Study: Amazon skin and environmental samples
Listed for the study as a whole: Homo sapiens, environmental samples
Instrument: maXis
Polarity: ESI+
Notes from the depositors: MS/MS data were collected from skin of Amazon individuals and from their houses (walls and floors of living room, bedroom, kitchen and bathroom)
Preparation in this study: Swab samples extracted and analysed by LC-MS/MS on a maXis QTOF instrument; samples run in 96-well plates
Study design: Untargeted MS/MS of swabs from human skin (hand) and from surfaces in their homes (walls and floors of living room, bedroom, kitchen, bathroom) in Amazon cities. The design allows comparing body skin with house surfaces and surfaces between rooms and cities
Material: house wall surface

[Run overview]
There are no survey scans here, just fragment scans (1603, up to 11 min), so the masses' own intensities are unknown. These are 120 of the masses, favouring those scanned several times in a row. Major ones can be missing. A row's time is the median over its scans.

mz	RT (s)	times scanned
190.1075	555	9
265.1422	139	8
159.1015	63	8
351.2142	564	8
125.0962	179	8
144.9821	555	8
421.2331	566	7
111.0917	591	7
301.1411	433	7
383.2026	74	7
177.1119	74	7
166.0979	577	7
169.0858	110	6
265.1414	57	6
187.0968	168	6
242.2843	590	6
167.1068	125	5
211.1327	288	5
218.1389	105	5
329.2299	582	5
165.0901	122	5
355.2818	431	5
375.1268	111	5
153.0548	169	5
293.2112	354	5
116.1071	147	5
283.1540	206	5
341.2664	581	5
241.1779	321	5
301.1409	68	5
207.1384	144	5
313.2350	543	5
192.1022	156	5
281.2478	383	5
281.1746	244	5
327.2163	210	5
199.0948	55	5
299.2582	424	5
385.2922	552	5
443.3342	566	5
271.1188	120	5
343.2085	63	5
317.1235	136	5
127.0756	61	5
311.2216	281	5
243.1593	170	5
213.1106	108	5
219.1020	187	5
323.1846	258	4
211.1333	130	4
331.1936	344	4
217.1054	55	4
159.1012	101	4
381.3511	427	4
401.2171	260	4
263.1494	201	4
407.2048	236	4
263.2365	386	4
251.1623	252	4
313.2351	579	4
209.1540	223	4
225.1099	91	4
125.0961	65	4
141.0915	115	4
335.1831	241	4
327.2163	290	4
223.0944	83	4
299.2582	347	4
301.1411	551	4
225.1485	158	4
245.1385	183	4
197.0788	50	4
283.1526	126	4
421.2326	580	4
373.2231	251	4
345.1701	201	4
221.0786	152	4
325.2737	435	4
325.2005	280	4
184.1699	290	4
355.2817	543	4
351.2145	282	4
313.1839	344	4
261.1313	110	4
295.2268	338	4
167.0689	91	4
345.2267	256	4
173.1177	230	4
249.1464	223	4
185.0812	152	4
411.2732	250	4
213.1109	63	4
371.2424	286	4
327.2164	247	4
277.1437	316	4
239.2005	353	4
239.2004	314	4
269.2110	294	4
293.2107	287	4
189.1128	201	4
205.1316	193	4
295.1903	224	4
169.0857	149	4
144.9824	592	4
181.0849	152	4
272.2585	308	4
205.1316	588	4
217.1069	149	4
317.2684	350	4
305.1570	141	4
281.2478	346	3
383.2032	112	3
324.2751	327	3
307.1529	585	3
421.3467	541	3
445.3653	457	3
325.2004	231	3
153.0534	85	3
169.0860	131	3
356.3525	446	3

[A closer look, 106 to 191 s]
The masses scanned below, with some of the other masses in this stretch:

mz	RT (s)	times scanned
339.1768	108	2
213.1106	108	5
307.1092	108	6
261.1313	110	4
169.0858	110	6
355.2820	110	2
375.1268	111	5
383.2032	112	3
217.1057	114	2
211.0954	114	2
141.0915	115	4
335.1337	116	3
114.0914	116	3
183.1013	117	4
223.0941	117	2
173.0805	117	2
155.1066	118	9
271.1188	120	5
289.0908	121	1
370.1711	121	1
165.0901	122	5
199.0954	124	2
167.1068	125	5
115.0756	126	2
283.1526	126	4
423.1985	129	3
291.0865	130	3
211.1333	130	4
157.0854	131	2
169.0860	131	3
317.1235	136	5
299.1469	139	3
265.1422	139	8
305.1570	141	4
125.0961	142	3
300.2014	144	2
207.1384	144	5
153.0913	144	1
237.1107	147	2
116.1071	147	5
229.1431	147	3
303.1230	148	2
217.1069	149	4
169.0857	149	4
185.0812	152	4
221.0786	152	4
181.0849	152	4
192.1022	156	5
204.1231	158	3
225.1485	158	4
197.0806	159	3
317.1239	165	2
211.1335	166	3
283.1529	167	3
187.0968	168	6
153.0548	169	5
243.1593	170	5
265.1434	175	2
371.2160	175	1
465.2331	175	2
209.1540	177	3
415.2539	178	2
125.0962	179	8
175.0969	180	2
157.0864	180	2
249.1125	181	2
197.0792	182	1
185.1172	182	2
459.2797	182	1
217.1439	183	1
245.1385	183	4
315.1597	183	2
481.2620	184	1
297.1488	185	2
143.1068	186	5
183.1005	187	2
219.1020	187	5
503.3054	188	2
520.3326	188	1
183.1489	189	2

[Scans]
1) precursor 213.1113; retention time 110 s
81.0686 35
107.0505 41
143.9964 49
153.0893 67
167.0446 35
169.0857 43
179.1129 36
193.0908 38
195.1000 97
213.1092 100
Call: Precursor loses H2O to 195.1000, C2H4O2 to 153.0893, C5H8O4 to 81.0686.

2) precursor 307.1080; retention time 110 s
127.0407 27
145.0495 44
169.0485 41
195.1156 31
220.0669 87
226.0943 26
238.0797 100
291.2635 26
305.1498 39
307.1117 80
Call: Unknown.

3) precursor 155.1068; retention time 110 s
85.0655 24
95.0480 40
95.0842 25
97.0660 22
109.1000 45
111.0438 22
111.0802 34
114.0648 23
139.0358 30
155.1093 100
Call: Precursor loses CH2O2 to 109.1000. By mass alone: 85.0655 C5H9O+.

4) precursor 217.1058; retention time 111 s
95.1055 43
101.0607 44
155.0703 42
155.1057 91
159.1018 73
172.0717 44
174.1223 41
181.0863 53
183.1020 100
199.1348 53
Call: No confident match or formula.

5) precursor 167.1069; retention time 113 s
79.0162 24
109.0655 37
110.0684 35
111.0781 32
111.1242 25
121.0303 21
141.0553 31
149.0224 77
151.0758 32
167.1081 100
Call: Ion formula C10H15O2+; adduct and structure open. Some main peaks are unassigned, so the spectrum may be mixed.

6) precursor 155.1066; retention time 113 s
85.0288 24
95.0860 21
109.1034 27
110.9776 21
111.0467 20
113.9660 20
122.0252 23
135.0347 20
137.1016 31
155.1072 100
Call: Fragments: 95.0860 C7H11+, 85.0288 C4H5O2+. Ion formula C9H15O2+; adduct and structure open. Some main peaks are unassigned, so the spectrum may be mixed.

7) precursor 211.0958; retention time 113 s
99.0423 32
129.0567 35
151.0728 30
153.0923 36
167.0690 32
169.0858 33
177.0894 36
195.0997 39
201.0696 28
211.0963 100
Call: Best ion formula, uncertain: C11H15O4+. The call may need more than this one scan. Some main peaks are unassigned, so the spectrum may be mixed.

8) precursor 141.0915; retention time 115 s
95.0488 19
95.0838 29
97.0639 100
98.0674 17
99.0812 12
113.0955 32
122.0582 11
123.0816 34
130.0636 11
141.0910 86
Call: Ion formula C8H13O2+; adduct and structure open. A better scan would help confirm this.

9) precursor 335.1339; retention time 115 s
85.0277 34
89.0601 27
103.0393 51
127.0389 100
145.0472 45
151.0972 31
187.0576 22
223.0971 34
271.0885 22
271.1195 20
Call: Best ion formula, uncertain: C14H23O9+. Some main peaks are unassigned, so the spectrum may be mixed.

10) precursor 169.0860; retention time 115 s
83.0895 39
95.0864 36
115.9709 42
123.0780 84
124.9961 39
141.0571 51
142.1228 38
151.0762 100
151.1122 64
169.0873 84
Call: Ion formula C9H13O3+; adduct and structure open. Some main peaks are unassigned, so the spectrum may be mixed.

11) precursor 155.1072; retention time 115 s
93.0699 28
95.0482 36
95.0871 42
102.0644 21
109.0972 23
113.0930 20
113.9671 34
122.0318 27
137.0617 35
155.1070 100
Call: Ion formula C9H15O2+; adduct and structure open. Some main peaks are unassigned, so the spectrum may be mixed.

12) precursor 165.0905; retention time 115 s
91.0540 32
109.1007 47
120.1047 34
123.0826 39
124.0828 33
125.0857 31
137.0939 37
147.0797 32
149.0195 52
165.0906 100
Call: Best ion formula, uncertain: C10H13O2+. Some main peaks are unassigned, so the spectrum may be mixed.

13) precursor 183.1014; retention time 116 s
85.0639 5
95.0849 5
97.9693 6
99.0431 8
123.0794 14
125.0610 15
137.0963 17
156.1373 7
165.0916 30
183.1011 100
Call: Ion formula C10H15O3+; adduct and structure open. A better scan would help confirm this.

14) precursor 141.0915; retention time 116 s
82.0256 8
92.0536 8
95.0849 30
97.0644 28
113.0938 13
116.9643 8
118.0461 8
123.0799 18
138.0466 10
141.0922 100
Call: Ion formula C8H13O2+; adduct and structure open.

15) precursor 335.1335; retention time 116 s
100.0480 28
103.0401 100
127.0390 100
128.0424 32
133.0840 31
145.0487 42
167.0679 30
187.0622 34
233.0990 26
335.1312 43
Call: Best ion formula, uncertain: C14H23O9+. A better scan would help confirm this. Some main peaks are unassigned, so the spectrum may be mixed.

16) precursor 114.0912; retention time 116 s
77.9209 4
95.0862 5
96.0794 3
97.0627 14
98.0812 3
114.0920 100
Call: Ion formula C6H12NO+; adduct and structure open.

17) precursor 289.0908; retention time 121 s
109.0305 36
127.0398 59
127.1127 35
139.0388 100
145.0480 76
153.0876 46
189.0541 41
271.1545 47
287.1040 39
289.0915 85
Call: Possibly a dimer of the ion at 145.0480. By mass alone: 127.1127 C8H15O+, 127.0398 C6H7O3+.

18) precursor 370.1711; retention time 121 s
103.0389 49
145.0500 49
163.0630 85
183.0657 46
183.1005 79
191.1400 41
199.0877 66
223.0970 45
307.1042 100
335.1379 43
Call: By mass alone: 103.0389 C4H7O3+.

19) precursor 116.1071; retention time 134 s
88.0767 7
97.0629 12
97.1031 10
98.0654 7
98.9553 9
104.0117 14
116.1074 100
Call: Ion formula C6H14NO+; adduct and structure open.

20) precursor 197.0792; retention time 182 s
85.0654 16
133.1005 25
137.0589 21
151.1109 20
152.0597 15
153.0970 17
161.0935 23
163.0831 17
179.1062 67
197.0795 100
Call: Best ion formula, uncertain: C8H14NaO4+. This ion alone may not settle the call. Some main peaks are unassigned, so the spectrum may be mixed.

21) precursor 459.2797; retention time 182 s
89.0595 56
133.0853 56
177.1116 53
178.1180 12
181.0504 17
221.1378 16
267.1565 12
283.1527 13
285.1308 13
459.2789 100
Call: Likely decaethylene glycol, OCCOCCOCCOCCOCCOCCOCCOCCOCCOCCO (C20H42O11, [M+H]+). Class: Organooxygen compounds.
Possible structures for C20H42O11 [M+H]+ (probability): decaethylene glycol, OCCOCCOCCOCCOCCOCCOCCOCCOCCOCCO (0.75) | not listed (0.25)

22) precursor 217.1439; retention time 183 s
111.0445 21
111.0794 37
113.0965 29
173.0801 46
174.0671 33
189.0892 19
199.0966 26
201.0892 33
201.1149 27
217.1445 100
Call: Best ion formula, uncertain: C11H21O4+. Some main peaks are unassigned, so the spectrum may be mixed.

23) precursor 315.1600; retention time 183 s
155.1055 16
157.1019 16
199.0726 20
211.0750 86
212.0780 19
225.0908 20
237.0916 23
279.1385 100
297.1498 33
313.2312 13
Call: Likely formula C19H22O4 ([M+H]+, ion C19H23O4+).
Possible structures for C19H22O4 [M+H]+ (probability): Oc1ccc2cc1Oc1ccc(cc1)CCC(O)CC(O)CC2 (0.32) | Oc1ccc2cc1Oc1ccc(cc1)CCCCC(O)C(O)C2 (in silico) (0.04) | Oc1ccc2cc1Oc1ccc(cc1)C(O)CCCC(O)CC2 (0.04) | Oc1ccc2cc1Oc1ccc(cc1)C(O)CC(O)CCCC2 (0.03) | not listed (0.57)

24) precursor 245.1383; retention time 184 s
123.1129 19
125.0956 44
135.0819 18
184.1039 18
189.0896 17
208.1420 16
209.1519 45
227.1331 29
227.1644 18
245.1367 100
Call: Best ion formula, uncertain: C12H21O5+. A better scan would help confirm this. Some main peaks are unassigned, so the spectrum may be mixed.

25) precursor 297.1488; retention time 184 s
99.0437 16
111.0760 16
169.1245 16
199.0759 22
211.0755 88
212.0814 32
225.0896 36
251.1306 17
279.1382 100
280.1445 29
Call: Elutes with scan 23, and together they fit one molecule, C19H22O4, as [M+H]+ there and [M+H-H2O]+ here. From this scan alone: Precursor loses H2O to 279.1382.

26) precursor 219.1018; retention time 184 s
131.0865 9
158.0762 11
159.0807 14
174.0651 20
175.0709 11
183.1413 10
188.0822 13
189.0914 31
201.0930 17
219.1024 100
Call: Ion formula C13H15O3+; adduct and structure open.

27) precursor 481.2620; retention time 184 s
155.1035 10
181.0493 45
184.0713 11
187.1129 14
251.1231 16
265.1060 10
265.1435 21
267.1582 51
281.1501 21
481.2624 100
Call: Comes out with scan 21, and the two masses fit one molecule, C20H42O11, as [M+H]+ there and [M+Na]+ here. The ion is then C20H42NaO11+.

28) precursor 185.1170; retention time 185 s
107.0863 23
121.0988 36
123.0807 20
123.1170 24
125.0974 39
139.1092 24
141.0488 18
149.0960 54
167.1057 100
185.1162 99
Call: Assigned product ions: 167.1057 C10H15O2+, 149.0960 C10H13O+. Ion formula C10H17O3+; adduct and structure open.

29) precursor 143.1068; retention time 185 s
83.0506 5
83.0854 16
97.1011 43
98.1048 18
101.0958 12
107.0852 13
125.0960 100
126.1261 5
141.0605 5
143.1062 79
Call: Peaks explained: 125.0960 C8H13O+, 107.0852 C8H11+, 101.0958 C6H13O+, 97.1011 C7H13+, 83.0854 C6H11+. Likely formula C8H14O2 ([M+H]+, ion C8H15O2+). Class: Lactones.
Possible structures for C8H14O2 [M+H]+ (probability): CCCC1CCCC(=O)O1 (0.38) | gamma-Octanolactone, CCCCC1CCC(=O)O1 (0.12) | not listed (0.50)

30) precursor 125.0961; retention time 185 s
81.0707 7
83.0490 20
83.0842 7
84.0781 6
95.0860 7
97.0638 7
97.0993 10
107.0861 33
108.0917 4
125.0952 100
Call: Ion formula C8H13O+; adduct and structure open.

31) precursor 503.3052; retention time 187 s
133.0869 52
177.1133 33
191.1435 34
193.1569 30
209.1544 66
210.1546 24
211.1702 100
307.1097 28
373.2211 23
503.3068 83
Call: [M+H]+ of C22H46O12; a weak lead is undecaethylene glycol, OCCOCCOCCOCCOCCOCCOCCOCCOCCOCCOCCO or something close to it.
Possible structures for C22H46O12 [M+H]+ (probability): undecaethylene glycol, OCCOCCOCCOCCOCCOCCOCCOCCOCCOCCOCCO (0.36) | not listed (0.64)

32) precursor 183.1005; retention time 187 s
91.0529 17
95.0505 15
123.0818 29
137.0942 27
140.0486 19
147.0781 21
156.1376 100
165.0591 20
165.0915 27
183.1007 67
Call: Ion formula C10H15O3+; adduct and structure open. A better scan would help confirm this.

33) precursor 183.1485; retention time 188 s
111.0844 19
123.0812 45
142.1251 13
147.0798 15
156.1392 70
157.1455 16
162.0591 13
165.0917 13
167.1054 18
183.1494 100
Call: Best ion formula, uncertain: C10H19N2O+. A better scan would help confirm this.

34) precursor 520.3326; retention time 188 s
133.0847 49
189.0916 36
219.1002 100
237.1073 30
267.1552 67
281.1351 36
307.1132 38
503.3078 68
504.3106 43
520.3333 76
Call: Elutes with scan 31, and together they fit one molecule, C22H46O12, as [M+H]+ there and [M+NH4]+ here. The ion is then C22H50NO12+.

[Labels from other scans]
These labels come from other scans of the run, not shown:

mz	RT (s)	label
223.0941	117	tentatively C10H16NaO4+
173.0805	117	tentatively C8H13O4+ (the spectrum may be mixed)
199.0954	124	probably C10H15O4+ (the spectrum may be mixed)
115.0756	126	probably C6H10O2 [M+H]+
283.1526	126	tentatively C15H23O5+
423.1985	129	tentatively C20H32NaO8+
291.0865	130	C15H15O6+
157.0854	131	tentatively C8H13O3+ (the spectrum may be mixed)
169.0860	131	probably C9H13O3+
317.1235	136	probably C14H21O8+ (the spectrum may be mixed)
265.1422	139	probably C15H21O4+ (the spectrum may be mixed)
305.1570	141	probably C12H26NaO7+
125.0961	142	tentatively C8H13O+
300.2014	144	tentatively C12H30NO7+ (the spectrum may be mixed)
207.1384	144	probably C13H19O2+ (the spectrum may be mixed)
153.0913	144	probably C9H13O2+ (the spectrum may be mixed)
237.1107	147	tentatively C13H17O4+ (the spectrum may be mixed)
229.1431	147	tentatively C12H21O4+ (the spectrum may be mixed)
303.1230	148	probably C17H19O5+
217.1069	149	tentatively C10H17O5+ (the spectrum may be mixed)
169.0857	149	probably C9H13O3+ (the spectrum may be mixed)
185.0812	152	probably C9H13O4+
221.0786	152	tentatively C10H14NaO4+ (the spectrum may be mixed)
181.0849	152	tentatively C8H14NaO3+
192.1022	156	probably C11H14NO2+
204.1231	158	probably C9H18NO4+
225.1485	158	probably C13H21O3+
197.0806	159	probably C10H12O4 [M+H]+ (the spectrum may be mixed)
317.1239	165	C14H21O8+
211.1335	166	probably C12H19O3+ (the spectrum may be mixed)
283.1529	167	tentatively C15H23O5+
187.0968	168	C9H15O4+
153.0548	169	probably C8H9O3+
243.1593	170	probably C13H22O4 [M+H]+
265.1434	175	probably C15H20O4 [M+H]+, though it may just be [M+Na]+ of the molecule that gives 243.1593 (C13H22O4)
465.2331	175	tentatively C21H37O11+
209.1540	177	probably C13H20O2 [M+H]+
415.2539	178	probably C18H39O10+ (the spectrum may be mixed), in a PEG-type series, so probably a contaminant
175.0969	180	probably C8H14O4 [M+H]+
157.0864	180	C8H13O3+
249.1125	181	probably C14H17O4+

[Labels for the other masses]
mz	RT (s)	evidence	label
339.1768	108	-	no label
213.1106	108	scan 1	no label
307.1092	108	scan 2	no label
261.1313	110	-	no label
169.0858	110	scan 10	probably C9H13O3+ (the spectrum may be mixed)
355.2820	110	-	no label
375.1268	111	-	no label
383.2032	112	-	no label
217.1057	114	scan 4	no label
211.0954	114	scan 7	tentatively C11H15O4+ (the spectrum may be mixed)
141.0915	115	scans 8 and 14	probably C8H13O2+
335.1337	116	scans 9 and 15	tentatively C14H23O9+ (the spectrum may be mixed)
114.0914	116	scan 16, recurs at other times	probably C6H12NO+ (perhaps background, or a peak's tail)
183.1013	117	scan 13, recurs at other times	probably C10H15O3+ (perhaps background, or a peak's tail)
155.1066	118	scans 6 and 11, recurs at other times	probably C9H15O2+ (the spectrum may be mixed) (perhaps background, or a peak's tail)
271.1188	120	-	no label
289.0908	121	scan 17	no label
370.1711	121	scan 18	no label
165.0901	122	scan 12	tentatively C10H13O2+ (the spectrum may be mixed)
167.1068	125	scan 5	probably C10H15O2+ (the spectrum may be mixed)
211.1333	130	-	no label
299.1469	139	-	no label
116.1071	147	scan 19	probably C6H14NO+
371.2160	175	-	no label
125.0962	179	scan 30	C8H13O+
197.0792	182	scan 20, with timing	probably [M+Na]+ of the molecule that gives 175.0969 (C8H14O4)
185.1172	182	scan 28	probably C10H17O3+
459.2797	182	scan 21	likely decaethylene glycol, C20H42O11 [M+H]+, usually a lab contaminant
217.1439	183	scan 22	tentatively C11H21O4+ (the spectrum may be mixed)
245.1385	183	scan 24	tentatively C12H21O5+ (the spectrum may be mixed)
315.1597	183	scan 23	probably C19H22O4 [M+H]+
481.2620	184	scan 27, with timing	probably [M+Na]+ of the molecule that gives 459.2797 (likely decaethylene glycol), usually a lab contaminant
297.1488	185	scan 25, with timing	probably [M+H-H2O]+ of the molecule that gives 315.1597 (C19H22O4)
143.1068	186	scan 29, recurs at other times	probably C8H14O2 [M+H]+ (perhaps background, or a peak's tail)
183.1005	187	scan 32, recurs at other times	probably C10H15O3+ (perhaps background, or a peak's tail)
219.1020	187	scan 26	probably C13H15O3+
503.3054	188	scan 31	tentatively undecaethylene glycol or an isomer, C22H46O12 [M+H]+, usually a lab contaminant
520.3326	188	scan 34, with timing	probably [M+NH4]+ of the molecule that gives 503.3054 (tentatively undecaethylene glycol or an isomer), usually a lab contaminant
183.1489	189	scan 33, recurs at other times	tentatively C10H19N2O+ (perhaps background, or a peak's tail)

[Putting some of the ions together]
- At 180 s, 2 masses probably come from one molecule, C8H14O4: 175.0969 [M+H]+ and 197.0792 [M+Na]+.
- At 182 s, 2 masses probably come from one molecule, likely decaethylene glycol (C20H42O11), usually a lab contaminant: 459.2797 [M+H]+ and 481.2620 [M+Na]+.
- At 183 s, 2 masses probably come from one molecule, C19H22O4: 315.1597 [M+H]+ and 297.1488 [M+H-H2O]+.
- At 188 s, 2 masses probably come from one molecule, tentatively undecaethylene glycol or an isomer (C22H46O12), usually a lab contaminant: 503.3054 [M+H]+ and 520.3326 [M+NH4]+.